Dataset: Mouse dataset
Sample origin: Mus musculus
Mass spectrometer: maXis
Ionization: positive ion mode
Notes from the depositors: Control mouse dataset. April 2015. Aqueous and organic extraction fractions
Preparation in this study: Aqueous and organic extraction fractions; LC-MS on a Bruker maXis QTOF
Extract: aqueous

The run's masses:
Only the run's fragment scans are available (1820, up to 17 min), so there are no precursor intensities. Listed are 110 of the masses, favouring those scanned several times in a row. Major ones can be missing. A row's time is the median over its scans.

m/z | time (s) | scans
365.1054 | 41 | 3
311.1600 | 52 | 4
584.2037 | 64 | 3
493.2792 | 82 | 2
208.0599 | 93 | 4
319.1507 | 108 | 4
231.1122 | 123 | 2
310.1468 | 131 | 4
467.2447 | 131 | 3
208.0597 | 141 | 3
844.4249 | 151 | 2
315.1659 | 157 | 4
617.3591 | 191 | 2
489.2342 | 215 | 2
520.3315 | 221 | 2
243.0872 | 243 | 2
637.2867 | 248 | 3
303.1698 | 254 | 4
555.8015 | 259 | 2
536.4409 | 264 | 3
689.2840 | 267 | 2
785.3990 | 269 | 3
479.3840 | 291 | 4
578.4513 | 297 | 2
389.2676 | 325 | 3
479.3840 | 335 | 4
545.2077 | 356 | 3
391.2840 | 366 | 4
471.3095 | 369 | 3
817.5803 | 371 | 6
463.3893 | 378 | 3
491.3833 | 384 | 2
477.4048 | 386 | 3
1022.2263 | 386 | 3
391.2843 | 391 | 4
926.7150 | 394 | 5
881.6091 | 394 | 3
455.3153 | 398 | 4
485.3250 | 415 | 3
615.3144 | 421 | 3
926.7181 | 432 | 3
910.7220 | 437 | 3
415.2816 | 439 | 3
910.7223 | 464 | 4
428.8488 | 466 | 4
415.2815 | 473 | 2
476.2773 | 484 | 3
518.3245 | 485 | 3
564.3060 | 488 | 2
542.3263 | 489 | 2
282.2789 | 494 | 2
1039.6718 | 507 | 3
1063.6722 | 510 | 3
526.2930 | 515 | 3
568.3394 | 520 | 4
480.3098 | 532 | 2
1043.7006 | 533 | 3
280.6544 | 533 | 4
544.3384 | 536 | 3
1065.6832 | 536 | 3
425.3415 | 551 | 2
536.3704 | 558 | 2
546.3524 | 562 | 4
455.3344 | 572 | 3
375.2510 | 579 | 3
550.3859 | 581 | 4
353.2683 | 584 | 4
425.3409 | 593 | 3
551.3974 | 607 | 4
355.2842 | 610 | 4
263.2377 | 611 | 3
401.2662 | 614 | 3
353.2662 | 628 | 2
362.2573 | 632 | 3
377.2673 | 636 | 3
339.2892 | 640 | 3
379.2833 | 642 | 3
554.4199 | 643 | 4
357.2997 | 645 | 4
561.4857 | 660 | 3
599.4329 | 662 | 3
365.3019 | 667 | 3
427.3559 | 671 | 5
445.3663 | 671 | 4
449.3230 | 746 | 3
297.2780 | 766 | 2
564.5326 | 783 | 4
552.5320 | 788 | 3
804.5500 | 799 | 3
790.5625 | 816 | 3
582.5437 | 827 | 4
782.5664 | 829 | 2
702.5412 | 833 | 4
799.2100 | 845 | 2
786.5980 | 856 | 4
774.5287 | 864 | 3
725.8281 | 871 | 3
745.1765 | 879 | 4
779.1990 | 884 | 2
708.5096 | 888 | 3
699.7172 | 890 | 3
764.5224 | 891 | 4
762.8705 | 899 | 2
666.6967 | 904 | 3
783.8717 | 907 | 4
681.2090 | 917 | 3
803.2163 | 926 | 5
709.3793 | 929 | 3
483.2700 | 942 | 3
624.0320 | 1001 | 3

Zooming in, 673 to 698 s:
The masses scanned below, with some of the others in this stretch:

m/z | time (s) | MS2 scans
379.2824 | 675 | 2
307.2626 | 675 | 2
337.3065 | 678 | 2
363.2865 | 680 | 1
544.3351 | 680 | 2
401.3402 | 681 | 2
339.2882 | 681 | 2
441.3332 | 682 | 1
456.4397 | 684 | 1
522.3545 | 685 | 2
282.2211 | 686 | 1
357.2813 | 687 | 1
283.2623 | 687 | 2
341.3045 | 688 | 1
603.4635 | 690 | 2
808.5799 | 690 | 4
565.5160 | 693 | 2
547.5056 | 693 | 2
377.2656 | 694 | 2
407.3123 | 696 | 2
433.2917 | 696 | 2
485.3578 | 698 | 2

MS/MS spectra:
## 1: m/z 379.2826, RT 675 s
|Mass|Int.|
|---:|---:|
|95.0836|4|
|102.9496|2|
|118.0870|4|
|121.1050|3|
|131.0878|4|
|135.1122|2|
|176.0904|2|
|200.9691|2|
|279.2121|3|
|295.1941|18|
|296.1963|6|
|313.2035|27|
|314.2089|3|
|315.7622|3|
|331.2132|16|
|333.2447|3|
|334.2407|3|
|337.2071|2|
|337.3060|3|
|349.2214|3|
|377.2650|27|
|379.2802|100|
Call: Fragments with one fitting formula: 135.1122 C5H15N2O2+. No confident formula. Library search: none.

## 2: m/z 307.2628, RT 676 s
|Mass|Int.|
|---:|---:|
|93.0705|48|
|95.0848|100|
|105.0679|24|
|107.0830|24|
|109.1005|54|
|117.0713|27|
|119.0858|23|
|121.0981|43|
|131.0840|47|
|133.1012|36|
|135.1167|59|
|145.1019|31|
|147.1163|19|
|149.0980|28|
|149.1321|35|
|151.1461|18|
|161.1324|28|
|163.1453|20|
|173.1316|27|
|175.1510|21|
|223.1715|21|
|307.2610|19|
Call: Ion formula C20H35O2+; adduct and structure open. A better scan would help confirm this.

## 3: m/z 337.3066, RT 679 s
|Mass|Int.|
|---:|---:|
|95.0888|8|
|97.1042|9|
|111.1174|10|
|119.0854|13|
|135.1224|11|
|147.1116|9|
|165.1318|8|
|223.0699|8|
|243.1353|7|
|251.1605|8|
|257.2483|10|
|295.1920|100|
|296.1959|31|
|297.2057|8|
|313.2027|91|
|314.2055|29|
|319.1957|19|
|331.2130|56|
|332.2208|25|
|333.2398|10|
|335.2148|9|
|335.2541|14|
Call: Fragments with one fitting formula: 119.0854 C9H11+. No confident formula. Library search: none.

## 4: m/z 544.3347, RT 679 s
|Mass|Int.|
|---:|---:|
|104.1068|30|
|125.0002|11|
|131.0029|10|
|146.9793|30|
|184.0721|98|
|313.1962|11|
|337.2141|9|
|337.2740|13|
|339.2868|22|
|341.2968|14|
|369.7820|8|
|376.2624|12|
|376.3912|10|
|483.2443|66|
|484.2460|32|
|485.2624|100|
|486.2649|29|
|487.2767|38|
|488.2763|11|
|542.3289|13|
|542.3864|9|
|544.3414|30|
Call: Ion formula probably C26H52NNaO7P+. Confidence 0.77. Likely class: Glycerophospholipids.
Peak formulas, by exact mass: m/z 544.3414 precursor; m/z 487.2767 C23H45NaO7P+ (loss of C3H7N); m/z 485.2624 C23H43NaO7P+ (loss of C3H9N); m/z 376.3912 C24H51NNa+ (loss of C2HO7P); m/z 337.2740 C21H37O3+; m/z 337.2141 C16H34O5P+; m/z 104.1068 C5H14NO+

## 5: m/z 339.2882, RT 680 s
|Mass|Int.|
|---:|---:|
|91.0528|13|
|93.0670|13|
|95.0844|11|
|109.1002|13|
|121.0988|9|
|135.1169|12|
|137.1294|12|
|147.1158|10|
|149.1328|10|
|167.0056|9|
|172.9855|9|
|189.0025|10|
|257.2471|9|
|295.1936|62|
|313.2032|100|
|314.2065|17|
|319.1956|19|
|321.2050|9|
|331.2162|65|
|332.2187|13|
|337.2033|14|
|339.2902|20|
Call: Fragments with one fitting formula: 149.1328 C11H17+, 135.1169 C10H15+, 109.1002 C8H13+, 95.0844 C7H11+. No confident formula. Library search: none.

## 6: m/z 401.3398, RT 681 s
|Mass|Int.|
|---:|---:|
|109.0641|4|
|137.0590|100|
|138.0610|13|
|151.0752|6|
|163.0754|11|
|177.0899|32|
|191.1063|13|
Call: Ion formula C27H45O2+; adduct and structure open. Confidence 0.99. Likely class: Prenol lipids.
Peak formulas, by exact mass: m/z 191.1063 C12H15O2+; m/z 177.0899 C11H13O2+; m/z 163.0754 C10H11O2+; m/z 151.0752 C9H11O2+; m/z 137.0590 C8H9O2+; m/z 109.0641 C7H9O+

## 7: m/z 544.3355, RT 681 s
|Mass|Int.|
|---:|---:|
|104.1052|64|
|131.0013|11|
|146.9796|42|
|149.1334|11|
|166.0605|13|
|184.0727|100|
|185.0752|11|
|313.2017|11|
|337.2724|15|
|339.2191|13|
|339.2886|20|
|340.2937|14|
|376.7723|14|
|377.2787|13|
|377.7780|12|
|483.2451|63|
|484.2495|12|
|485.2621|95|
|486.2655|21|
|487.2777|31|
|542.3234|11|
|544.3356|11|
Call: Ion formula probably C26H52NNaO7P+. Confidence 0.89. Likely class: Glycerophospholipids.
Peak formulas, by exact mass: m/z 544.3356 precursor; m/z 487.2777 C23H45NaO7P+ (loss of C3H7N); m/z 485.2621 C23H43NaO7P+ (loss of C3H9N); m/z 339.2886 C21H39O3+; m/z 337.2724 C21H37O3+

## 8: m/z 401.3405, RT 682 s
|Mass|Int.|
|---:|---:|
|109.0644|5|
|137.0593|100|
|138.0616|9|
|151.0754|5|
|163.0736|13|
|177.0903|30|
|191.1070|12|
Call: Ion formula C27H45O2+; adduct and structure open. Confidence 0.98. Likely class: Prenol lipids. A better scan would help confirm this.
Peak formulas, by exact mass: m/z 191.1070 C12H15O2+; m/z 177.0903 C11H13O2+; m/z 151.0754 C9H11O2+; m/z 137.0593 C8H9O2+; m/z 109.0644 C7H9O+

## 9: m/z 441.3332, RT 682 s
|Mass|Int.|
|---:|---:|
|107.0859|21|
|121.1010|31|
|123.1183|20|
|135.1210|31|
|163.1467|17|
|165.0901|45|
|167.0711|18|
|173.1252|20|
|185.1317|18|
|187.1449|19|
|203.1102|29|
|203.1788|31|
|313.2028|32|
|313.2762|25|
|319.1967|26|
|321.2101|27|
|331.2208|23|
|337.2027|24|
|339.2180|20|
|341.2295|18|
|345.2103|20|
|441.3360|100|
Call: Fragments with one fitting formula: 163.1467 C12H19+, 121.1010 C9H13+, 107.0859 C8H11+. No confident formula. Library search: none.

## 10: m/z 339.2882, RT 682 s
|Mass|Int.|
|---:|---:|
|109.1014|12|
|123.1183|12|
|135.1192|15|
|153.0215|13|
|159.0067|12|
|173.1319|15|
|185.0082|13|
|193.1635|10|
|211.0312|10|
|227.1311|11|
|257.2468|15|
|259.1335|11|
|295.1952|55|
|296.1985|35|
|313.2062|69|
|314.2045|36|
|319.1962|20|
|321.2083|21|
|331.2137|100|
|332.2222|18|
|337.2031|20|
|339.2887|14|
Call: Fragments with one fitting formula: 109.1014 C8H13+. No confident formula. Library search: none.

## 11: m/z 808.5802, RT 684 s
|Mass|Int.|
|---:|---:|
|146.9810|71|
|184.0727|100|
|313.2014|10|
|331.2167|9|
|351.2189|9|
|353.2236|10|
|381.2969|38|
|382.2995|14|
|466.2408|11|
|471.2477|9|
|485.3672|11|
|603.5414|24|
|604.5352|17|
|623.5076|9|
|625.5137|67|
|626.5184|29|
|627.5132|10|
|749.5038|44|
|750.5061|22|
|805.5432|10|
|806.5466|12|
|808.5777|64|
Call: Ion formula probably C44H84NNaO8P+. Confidence 0.84. Likely class: Glycerophospholipids.
Peak formulas, by exact mass: m/z 808.5777 precursor; m/z 749.5038 C41H75NaO8P+ (loss of C3H9N); m/z 313.2014 C17H29O5+; m/z 146.9810 C2H5NaO4P+

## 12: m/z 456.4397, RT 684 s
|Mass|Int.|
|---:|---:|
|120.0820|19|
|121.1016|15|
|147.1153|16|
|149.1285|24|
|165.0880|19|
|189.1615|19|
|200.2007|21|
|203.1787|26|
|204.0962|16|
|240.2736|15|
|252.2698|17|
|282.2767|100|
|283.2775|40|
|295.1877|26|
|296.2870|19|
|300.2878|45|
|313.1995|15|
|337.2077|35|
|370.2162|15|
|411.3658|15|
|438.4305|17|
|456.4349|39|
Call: Ion formula probably C28H58NO3+. Much of the strong signal is not assigned to this ion.

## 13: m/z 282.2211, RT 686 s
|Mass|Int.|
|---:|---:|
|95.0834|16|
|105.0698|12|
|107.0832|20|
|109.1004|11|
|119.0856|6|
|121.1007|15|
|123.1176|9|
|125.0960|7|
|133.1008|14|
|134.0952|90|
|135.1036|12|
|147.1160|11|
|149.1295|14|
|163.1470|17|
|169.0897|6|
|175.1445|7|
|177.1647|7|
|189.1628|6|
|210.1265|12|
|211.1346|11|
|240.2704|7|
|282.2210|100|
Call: Ion formula C20H28N+; adduct and structure open. Confidence 0.95.
Peak formulas, by exact mass: m/z 282.2210 precursor; m/z 211.1346 C15H17N+•; m/z 210.1265 C15H16N+ (loss of C5H12); m/z 189.1628 C14H21+ (loss of C6H7N); m/z 163.1470 C12H19+ (loss of C8H9N); m/z 147.1160 C11H15+ (loss of C9H13N); m/z 135.1036 C9H13N+•; m/z 134.0952 C9H12N+ (loss of C11H16); m/z 133.1008 C10H13+ (loss of C10H15N); m/z 121.1007 C9H13+ (loss of C11H15N); m/z 119.0856 C9H11+ (loss of C11H17N); m/z 109.1004 C8H13+ (loss of C12H15N); m/z 105.0698 C8H9+ (loss of C12H19N)

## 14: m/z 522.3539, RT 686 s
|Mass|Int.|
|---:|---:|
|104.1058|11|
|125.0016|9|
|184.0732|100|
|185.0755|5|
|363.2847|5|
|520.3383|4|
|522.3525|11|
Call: Lipid: LPC 18:1 (C26H52NO7P, [M+H]+).
Peak formulas, by exact mass: m/z 522.3525 precursor; m/z 184.0732 C5H15NO4P+; m/z 104.1058 C5H14NO+

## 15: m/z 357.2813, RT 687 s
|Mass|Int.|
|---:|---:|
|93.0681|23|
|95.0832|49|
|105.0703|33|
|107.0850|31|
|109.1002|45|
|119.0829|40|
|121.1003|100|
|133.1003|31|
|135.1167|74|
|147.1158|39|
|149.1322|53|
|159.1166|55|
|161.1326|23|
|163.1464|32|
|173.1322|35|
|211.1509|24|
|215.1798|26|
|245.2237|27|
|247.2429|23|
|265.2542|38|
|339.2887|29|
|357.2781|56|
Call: Fragments with one fitting formula: 149.1322 C11H17+, 147.1158 C11H15+, 135.1167 C10H15+, 133.1003 C10H13+, 121.1003 C9H13+, 109.1002 C8H13+, 107.0850 C8H11+, 105.0703 C8H9+. No confident formula. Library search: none.

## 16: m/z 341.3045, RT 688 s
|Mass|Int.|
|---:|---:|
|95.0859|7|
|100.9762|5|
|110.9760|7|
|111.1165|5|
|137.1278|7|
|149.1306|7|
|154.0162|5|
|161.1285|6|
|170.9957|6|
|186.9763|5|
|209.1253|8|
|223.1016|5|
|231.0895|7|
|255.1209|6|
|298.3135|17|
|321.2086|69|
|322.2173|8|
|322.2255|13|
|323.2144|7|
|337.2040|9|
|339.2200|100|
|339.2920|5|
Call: Ion formula probably C21H41O3+. Much of the strong signal is not assigned to this ion.

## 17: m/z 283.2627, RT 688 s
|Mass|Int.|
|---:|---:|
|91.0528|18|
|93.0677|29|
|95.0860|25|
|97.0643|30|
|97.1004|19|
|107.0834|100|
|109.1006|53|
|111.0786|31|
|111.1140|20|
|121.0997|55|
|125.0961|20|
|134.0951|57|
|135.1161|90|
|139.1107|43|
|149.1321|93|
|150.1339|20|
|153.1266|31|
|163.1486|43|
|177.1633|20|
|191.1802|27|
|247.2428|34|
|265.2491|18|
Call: Ion C18H35O2+, likely [M+H]+ of C18H34O2; structure open. Confidence 0.90.
Peak formulas, by exact mass: m/z 153.1266 C10H17O+ (loss of C8H18O); m/z 149.1321 C11H17+; m/z 139.1107 C9H15O+ (loss of C9H20O); m/z 135.1161 C10H15+; m/z 125.0961 C8H13O+ (loss of C10H22O); m/z 121.0997 C9H13+; m/z 109.1006 C8H13+ (loss of C10H22O2); m/z 97.1004 C7H13+ (loss of C11H22O2); m/z 97.0643 C6H9O+ (loss of C12H26O); m/z 95.0860 C7H11+ (loss of C11H24O2)

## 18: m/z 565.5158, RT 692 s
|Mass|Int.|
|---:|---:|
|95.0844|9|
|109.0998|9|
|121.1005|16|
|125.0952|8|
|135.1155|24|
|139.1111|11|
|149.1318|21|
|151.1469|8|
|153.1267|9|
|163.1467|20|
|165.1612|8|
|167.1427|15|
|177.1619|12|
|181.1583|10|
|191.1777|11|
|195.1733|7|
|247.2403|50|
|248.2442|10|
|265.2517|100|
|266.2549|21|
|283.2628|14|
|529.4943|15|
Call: Ion formula C36H69O4+; adduct and structure open. Confidence 1.00. Likely class: Fatty Acyls.
Peak formulas, by exact mass: m/z 529.4943 C36H65O2+ (loss of 2 H2O); m/z 283.2628 C18H35O2+; m/z 265.2517 C18H33O+; m/z 247.2403 C18H31+; m/z 195.1733 C13H23O+; m/z 191.1777 C14H23+; m/z 181.1583 C12H21O+; m/z 167.1427 C11H19O+; m/z 163.1467 C12H19+; m/z 153.1267 C10H17O+; m/z 151.1469 C11H19+; m/z 149.1318 C11H17+; m/z 139.1111 C9H15O+; m/z 135.1155 C10H15+; m/z 125.0952 C8H13O+; m/z 121.1005 C9H13+; m/z 109.0998 C8H13+; m/z 95.0844 C7H11+

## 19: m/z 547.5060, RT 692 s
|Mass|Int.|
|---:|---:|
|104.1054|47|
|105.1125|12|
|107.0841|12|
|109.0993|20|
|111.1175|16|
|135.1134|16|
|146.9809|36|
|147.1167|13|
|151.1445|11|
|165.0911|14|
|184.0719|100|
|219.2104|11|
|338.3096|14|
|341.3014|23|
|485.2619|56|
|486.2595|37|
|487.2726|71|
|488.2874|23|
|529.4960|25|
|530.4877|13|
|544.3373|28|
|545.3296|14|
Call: Losses from the precursor: H2O to 529.4960. Fragments with one fitting formula: 165.0911 C10H13O2+, 147.1167 C11H15+, 105.1125 C3H13N4+. No confident formula. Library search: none.

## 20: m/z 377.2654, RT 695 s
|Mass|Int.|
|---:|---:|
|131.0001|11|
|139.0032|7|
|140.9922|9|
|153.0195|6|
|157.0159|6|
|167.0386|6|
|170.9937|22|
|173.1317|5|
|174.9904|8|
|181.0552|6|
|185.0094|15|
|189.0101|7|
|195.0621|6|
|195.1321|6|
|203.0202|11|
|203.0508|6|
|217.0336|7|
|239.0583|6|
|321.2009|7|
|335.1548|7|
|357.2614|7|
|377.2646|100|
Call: Losses from the precursor: C4H8 to 321.2009. Fragments with one fitting formula: 173.1317 C13H17+. No confident formula. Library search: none.

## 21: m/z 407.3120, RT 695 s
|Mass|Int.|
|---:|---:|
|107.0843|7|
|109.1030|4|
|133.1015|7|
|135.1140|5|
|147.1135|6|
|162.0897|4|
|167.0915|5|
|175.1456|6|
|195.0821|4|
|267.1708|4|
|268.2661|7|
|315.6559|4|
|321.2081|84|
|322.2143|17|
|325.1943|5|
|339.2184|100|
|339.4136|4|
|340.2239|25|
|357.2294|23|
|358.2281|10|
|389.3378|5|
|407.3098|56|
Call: Fragments with one fitting formula: 133.1015 C10H13+, 107.0843 C8H11+. No confident formula. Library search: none.

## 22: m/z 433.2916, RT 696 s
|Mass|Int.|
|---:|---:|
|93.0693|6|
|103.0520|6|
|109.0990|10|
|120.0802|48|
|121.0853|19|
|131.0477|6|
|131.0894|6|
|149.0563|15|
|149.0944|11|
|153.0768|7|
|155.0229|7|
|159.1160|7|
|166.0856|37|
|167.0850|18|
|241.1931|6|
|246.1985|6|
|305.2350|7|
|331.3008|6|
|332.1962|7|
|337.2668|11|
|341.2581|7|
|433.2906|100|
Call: Fragments with one fitting formula: 159.1160 C12H15+, 120.0802 C8H10N+, 93.0693 C7H9+. No confident formula. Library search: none.

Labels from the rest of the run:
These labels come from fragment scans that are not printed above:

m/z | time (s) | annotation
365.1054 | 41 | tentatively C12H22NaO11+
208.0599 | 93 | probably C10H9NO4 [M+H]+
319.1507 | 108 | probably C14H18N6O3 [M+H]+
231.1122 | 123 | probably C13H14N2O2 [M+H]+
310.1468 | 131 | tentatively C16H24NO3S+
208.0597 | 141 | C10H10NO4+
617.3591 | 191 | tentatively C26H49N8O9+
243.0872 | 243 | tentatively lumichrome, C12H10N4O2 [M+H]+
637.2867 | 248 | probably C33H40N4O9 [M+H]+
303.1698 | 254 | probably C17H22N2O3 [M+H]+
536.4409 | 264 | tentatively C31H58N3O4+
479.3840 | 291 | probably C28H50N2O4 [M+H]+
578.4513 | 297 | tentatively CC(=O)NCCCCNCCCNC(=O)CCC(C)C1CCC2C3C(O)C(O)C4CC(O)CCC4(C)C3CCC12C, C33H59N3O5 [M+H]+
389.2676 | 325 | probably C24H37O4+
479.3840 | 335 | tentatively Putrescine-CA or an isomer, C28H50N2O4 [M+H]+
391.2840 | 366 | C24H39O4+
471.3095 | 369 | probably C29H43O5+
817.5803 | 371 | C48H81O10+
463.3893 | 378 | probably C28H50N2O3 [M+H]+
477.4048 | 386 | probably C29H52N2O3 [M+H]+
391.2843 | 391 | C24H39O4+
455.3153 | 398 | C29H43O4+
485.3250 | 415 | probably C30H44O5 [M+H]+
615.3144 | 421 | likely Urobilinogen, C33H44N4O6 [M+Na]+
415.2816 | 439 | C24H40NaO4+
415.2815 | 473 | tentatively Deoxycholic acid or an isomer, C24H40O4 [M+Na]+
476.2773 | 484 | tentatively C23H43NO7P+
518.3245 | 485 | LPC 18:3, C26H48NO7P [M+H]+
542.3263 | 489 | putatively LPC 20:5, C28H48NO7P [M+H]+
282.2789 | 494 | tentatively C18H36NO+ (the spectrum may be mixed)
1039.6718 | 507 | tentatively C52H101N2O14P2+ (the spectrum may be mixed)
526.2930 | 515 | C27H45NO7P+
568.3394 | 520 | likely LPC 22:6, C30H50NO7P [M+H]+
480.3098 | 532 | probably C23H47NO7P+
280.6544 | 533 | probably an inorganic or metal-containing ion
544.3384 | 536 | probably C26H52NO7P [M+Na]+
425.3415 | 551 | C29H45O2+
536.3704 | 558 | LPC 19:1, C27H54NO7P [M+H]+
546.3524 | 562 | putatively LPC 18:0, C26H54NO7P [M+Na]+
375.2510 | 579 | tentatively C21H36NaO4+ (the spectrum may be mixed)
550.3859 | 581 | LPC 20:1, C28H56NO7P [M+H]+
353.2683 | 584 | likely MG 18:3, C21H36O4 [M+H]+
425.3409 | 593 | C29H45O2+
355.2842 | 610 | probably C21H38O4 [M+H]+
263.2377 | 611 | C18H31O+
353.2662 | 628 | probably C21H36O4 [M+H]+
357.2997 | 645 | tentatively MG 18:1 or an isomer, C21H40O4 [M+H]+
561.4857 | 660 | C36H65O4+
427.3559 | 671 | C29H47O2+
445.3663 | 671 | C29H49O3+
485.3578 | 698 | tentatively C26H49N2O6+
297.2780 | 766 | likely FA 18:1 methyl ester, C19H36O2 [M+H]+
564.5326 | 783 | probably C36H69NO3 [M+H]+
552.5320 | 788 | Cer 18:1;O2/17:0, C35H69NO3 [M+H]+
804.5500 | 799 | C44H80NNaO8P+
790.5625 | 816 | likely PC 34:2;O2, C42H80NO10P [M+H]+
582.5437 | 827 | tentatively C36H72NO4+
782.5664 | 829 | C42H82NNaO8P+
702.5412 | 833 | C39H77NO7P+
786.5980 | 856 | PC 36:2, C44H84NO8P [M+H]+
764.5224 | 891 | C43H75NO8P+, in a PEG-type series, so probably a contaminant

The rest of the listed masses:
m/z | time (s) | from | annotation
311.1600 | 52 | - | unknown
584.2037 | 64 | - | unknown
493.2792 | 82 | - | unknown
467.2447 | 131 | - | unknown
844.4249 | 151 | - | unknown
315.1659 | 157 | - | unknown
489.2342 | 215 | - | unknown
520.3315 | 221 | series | probably a PEG-type polymer or detergent, in a series 44.026 Da apart in neutral mass
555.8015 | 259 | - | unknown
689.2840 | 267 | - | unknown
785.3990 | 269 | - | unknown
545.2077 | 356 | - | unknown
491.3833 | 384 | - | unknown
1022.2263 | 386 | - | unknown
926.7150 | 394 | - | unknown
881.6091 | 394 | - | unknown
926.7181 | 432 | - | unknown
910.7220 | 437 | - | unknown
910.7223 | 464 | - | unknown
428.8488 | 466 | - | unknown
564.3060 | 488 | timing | probably [M+Na]+ of the molecule that gives 542.3263 (putatively LPC 20:5)
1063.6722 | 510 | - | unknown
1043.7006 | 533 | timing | probably [2M+H]+ of the molecule that gives 544.3384 (C26H52NO7P)
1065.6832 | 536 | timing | probably [2M+Na]+ of the molecule that gives 544.3384 (C26H52NO7P)
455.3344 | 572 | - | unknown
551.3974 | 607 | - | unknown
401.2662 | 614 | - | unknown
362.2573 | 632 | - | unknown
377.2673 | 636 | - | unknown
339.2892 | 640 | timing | probably [M+H-H2O]+ of the molecule that gives 357.2997 (tentatively MG 18:1 or an isomer)
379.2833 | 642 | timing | probably [M+Na]+ of the molecule that gives 357.2997 (tentatively MG 18:1 or an isomer)
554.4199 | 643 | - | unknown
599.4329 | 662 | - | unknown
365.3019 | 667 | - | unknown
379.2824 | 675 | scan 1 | unknown
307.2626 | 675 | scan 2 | probably C20H35O2+
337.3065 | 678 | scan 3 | unknown
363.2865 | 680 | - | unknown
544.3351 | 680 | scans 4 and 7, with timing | probably [M+Na]+ of the molecule that gives 522.3545 (LPC 18:1)
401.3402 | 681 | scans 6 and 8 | C27H45O2+
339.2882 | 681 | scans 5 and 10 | unknown
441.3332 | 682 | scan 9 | unknown
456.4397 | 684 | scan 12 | tentatively C28H58NO3+ (the spectrum may be mixed)
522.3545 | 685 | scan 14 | LPC 18:1, C26H52NO7P [M+H]+
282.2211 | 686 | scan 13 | C20H28N+
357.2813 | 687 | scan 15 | unknown
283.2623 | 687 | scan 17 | probably C18H34O2 [M+H]+
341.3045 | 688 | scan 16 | tentatively C21H41O3+ (the spectrum may be mixed)
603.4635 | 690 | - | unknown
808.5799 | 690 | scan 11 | tentatively C44H84NNaO8P+
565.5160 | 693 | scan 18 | C36H69O4+
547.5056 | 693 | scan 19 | unknown
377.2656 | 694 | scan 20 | unknown
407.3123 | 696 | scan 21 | unknown
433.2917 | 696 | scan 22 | unknown
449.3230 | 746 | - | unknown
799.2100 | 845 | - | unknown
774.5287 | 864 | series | probably a PEG-type polymer or detergent, in a series 44.026 Da apart in neutral mass
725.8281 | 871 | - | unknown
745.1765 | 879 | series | probably a PEG-type polymer or detergent, in a series 44.026 Da apart in neutral mass
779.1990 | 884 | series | probably a PEG-type polymer or detergent, in a series 44.026 Da apart in neutral mass
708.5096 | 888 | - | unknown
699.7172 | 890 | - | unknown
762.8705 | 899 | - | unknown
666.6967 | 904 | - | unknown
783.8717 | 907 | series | probably a PEG-type polymer or detergent, in a series 44.026 Da apart in neutral mass
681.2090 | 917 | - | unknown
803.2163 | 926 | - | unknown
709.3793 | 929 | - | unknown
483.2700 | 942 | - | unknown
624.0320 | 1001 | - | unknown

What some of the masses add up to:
- At 489 s, 2 masses probably come from one molecule, putatively LPC 20:5 (C28H48NO7P): 542.3263 [M+H]+ and 564.3060 [M+Na]+.
- At 536 s, 3 masses probably come from one molecule, C26H52NO7P: 544.3384 [M+Na]+, 1043.7006 [2M+H]+ and 1065.6832 [2M+Na]+.
- At 645 s, 3 masses probably come from one molecule, tentatively MG 18:1 or an isomer (C21H40O4): 357.2997 [M+H]+, 379.2833 [M+Na]+ and 339.2892 [M+H-H2O]+.
- At 685 s, 2 masses probably come from one molecule, LPC 18:1 (C26H52NO7P): 522.3545 [M+H]+ and 544.3351 [M+Na]+.